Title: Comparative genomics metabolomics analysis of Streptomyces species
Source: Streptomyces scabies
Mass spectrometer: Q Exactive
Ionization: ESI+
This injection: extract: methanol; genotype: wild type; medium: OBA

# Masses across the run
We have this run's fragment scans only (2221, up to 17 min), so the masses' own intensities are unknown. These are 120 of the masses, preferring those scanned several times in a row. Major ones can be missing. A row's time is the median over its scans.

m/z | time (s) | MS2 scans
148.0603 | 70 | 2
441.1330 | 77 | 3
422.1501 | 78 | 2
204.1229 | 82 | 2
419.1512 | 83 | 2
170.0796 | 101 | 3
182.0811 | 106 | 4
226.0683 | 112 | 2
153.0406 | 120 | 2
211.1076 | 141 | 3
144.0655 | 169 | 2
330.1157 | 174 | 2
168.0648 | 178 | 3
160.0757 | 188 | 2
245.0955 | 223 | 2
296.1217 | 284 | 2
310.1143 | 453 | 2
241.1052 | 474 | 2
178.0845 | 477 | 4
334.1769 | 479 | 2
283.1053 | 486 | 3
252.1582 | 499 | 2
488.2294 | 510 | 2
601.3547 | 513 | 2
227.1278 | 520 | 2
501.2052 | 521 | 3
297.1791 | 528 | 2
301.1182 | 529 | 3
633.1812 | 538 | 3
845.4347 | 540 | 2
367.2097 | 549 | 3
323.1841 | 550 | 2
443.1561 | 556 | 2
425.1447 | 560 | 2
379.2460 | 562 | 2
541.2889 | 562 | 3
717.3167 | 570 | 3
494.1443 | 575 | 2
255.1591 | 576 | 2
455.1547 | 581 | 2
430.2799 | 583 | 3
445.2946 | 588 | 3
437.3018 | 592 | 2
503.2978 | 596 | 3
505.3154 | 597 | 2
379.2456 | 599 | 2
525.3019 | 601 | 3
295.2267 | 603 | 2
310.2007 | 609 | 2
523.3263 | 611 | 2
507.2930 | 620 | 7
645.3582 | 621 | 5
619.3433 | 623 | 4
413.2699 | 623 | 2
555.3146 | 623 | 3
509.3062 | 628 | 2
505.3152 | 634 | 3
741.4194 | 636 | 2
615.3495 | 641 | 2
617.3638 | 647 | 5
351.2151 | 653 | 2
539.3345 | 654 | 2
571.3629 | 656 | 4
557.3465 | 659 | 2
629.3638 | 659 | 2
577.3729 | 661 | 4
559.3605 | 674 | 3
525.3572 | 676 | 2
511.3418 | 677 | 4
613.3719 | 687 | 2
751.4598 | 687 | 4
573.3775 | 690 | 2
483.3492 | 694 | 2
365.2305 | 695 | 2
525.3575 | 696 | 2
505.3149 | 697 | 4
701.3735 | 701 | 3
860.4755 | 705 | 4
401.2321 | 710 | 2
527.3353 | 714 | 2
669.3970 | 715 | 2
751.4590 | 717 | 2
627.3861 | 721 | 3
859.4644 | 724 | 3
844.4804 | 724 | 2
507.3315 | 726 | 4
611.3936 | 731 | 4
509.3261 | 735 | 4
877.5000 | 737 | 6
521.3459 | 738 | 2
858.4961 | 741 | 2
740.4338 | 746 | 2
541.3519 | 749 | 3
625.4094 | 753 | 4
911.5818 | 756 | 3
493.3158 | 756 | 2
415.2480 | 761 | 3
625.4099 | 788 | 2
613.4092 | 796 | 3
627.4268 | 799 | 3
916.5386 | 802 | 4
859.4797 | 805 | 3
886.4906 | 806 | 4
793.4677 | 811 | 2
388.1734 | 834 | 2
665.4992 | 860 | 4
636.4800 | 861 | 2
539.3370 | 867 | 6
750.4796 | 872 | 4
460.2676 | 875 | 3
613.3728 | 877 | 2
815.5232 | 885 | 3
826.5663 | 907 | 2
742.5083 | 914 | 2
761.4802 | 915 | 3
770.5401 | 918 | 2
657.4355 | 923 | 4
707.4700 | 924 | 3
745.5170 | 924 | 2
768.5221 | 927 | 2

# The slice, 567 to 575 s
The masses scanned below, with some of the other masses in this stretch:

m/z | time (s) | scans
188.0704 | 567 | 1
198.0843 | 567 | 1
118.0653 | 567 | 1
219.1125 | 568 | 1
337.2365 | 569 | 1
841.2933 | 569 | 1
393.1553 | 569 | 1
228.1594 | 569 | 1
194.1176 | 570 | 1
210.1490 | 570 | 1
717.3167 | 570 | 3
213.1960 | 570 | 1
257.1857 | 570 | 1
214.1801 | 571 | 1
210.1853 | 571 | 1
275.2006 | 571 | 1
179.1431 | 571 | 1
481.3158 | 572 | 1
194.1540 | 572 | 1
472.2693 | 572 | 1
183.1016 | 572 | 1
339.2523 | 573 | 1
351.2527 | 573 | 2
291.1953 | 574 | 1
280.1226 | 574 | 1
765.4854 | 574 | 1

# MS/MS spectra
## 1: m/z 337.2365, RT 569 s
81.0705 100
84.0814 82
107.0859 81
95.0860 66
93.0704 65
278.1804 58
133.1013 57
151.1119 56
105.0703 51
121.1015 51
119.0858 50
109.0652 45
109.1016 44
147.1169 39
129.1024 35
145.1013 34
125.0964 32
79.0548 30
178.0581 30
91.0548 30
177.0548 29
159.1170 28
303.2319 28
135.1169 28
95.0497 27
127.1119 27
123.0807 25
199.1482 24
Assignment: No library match. No formula scored well. Fragments with one fitting formula: 107.0859 C8H11+, 95.0860 C7H11+, 93.0704 C7H9+, 84.0814 C5H10N+, 81.0705 C6H9+. Commonly read as 84.0814 (lysine or pipecolate immonium), though other structures fit.

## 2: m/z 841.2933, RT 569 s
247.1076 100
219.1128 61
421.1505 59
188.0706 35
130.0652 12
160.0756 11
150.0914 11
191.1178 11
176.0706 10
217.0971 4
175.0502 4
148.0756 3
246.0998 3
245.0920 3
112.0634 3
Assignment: Ion C44H41N8O10+, likely [2M+H]+ of C22H20N4O5; structure open. Another ion of the same compound would help confirm this. (p = 0.74)

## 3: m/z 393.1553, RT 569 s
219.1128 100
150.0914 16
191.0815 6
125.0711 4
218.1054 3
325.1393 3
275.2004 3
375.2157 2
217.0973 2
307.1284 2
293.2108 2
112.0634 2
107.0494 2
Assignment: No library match. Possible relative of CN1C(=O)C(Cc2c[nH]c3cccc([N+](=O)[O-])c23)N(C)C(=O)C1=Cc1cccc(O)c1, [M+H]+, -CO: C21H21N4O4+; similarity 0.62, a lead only. Formula candidates: C21H21N4O4+ 0.45. Fragments with one fitting formula: 150.0914 C9H12NO+.

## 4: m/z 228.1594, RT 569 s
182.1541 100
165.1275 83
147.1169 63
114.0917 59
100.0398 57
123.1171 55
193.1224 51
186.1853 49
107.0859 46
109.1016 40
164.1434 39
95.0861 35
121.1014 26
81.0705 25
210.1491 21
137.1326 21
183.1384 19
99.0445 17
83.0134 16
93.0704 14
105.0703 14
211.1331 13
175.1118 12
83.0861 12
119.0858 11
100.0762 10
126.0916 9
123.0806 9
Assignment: Fragment formulas: 182.1541 C11H20NO+, 165.1275 C11H17O+, 147.1169 C11H15+, 114.0917 C6H12NO+. The ion is C12H22NO3+. (p = 1.00)

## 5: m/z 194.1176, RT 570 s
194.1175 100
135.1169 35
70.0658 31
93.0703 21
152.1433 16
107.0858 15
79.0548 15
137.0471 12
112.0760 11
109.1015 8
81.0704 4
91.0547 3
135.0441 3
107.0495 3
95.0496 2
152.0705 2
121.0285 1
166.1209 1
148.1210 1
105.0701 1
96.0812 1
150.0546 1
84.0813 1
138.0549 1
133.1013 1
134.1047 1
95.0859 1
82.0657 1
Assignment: Assigned ions: 135.1169 C10H15+, 107.0858 C8H11+, 93.0703 C7H9+, 70.0658 C4H8N+. Ion C11H16NO2+, likely [M+H]+ of C11H15NO2; structure open. (p = 0.85).
Structure candidates for C11H15NO2 [M+H]+, most likely first:
- 40% 4-(Butylamino)benzoic acid, CCCCNc1ccc(C(=O)O)cc1
- 60% something else

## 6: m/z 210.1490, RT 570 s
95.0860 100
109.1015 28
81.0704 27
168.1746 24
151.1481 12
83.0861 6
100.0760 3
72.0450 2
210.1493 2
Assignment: Assigned product ions: 151.1481 C11H19+, 109.1015 C8H13+, 95.0860 C7H11+, 81.0704 C6H9+. The ion is C12H20NO2+. (p = 1.00)

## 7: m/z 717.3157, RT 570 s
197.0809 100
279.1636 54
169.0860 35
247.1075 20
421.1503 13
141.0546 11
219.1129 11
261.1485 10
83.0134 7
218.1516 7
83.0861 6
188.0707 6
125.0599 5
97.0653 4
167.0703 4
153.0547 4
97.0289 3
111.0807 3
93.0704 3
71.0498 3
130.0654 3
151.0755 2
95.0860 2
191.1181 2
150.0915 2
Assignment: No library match. No formula scored well. Fragments with one fitting formula: 141.0546 C7H9O3+, 125.0599 C7H9O2+, 83.0861 C6H11+, 83.0134 C4H3O2+.

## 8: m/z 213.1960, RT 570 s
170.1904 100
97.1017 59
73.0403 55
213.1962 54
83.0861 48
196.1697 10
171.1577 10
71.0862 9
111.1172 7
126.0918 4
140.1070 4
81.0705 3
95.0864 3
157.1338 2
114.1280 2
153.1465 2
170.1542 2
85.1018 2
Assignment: Peaks explained: 196.1697 C12H22NO+, 170.1904 C11H24N+, 97.1017 C7H13+, 83.0861 C6H11+, 73.0403 C2H5N2O+, 71.0862 C5H11+. Ion C12H25N2O+, likely [M+H]+ of C12H24N2O; structure open. (p = 0.97).
Structure candidates for C12H24N2O [M+H]+, most likely first:
- 17% C=CCCCCCCCCCNC(N)=O (in silico)
- 83% something else

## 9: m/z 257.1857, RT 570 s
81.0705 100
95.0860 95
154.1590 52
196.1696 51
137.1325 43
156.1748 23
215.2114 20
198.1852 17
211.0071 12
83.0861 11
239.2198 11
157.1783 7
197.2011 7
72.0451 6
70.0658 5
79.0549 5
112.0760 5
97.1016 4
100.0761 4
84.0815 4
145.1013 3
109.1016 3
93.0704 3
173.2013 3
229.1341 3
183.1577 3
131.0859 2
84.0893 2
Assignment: Assigned ions: 95.0860 C7H11+, 81.0705 C6H9+. Ion C13H25N2O3+, likely [M+H]+ of C13H24N2O3; structure open. (p = 0.72)

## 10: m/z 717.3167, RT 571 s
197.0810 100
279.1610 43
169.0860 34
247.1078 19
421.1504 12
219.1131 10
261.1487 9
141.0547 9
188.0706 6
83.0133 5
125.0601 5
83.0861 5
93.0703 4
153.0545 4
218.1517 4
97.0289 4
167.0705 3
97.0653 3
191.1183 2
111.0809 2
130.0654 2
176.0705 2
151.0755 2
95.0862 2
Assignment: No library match. No formula scored well. Fragments with one fitting formula: 141.0547 C7H9O3+, 125.0601 C7H9O2+, 83.0861 C6H11+, 83.0133 C4H3O2+.

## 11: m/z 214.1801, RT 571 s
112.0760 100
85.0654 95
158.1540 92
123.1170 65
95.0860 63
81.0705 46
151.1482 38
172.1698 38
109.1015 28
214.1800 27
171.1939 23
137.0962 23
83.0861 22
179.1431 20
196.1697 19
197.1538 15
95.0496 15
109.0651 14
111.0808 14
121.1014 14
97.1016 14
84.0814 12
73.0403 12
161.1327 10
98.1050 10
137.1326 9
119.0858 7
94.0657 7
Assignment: The ion is C12H24NO2+. (p = 0.98)

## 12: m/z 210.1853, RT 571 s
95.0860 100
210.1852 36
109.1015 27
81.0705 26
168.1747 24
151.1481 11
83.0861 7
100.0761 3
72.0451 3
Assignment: Fragment formulas: 168.1747 C11H22N+, 109.1015 C8H13+, 95.0860 C7H11+, 81.0705 C6H9+. The ion is C13H24NO+. (p = 1.00)

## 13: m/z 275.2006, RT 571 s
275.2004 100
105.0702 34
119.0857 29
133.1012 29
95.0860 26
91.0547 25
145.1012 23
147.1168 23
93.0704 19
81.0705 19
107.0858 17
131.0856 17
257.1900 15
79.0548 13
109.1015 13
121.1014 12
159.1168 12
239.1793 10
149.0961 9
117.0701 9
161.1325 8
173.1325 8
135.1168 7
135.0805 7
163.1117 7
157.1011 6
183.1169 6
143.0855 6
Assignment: Fragment formulas: 133.1012 C10H13+, 119.0857 C9H11+, 105.0702 C8H9+. The ion is C18H27O2+. (p = 1.00) Likely class: Fatty Acyls.

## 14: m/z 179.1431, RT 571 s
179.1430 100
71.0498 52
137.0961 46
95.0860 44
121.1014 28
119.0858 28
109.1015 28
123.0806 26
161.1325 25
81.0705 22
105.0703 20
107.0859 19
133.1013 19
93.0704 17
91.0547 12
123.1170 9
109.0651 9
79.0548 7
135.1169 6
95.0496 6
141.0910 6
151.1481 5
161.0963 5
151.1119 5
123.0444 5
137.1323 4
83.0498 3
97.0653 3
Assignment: The ion is C12H19O+. (p = 1.00)

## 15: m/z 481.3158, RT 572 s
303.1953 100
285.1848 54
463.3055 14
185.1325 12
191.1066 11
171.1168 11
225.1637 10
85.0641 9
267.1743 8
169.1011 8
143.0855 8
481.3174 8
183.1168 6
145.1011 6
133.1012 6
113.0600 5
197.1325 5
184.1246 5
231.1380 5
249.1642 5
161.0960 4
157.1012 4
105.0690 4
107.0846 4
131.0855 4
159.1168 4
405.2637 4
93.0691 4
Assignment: Fragments: 463.3055 C27H43O6+, 303.1953 C19H27O3+, 185.1325 C14H17+. The ion is C27H45O7+. (p = 1.00) Likely class: Steroids and steroid derivatives.

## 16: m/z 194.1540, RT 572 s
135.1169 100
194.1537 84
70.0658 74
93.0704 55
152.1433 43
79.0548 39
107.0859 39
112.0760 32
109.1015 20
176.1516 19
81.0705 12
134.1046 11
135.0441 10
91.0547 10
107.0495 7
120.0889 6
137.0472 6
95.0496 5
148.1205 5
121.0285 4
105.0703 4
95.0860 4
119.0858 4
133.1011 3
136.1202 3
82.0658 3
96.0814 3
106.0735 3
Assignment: Peaks explained: 135.1169 C10H15+, 70.0658 C4H8N+. The ion is C12H20NO+. (p = 0.93)

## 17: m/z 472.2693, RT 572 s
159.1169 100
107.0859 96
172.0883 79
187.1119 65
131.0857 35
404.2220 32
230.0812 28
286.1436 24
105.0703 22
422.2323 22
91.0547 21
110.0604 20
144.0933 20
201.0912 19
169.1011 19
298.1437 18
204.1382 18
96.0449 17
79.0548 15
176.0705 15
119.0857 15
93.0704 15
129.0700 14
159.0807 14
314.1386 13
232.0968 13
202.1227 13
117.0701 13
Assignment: Assigned ions: 187.1119 C13H15O+, 159.1169 C12H15+, 131.0857 C10H11+, 107.0859 C8H11+. The ion is C27H38NO6+. (p = 0.97)

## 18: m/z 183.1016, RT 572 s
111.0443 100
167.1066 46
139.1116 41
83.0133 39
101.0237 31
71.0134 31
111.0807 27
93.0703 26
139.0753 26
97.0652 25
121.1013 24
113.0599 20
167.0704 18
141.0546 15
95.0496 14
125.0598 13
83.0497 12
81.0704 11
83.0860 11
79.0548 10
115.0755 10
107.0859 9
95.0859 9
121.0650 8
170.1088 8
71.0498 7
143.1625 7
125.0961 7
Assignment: Assigned ions: 139.1116 C9H15O+, 111.0807 C7H11O+, 111.0443 C6H7O2+, 101.0237 C4H5O3+, 83.0133 C4H3O2+, 71.0134 C3H3O2+. The ion is C10H15O3+. (p = 0.98)

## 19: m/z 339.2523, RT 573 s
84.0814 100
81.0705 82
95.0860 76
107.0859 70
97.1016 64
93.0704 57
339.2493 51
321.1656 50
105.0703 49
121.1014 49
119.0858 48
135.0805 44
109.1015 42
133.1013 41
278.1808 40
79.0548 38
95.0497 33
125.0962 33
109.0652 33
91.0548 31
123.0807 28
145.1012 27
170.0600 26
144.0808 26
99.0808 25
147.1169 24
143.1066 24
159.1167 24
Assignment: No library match. No formula scored well. Fragments with one fitting formula: 107.0859 C8H11+, 97.1016 C7H13+, 95.0860 C7H11+, 84.0814 C5H10N+, 81.0705 C6H9+. Commonly read as 84.0814 (lysine or pipecolate immonium), though other structures fit.

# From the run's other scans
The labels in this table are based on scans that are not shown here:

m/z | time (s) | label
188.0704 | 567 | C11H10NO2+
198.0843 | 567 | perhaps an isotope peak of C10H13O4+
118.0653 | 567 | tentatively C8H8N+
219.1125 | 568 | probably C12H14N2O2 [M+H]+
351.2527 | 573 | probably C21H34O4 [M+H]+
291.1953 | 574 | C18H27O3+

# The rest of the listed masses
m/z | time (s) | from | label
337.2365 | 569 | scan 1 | unknown
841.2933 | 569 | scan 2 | probably C22H20N4O5 [2M+H]+
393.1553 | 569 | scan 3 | unknown
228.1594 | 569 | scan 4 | C12H22NO3+
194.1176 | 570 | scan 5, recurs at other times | probably C11H15NO2 [M+H]+ (perhaps background, or a peak's tail)
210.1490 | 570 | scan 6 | C12H20NO2+
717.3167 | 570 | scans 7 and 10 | unknown
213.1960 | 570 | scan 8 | probably C12H24N2O [M+H]+
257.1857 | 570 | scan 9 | probably C13H24N2O3 [M+H]+
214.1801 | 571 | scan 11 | C12H24NO2+
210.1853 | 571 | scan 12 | C13H24NO+
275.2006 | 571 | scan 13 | C18H27O2+
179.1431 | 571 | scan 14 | C12H19O+
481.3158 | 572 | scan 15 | C27H45O7+
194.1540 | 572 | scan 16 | C12H20NO+
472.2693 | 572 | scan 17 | C27H38NO6+
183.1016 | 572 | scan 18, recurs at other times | C10H15O3+ (perhaps background, or a peak's tail)
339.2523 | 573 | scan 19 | unknown
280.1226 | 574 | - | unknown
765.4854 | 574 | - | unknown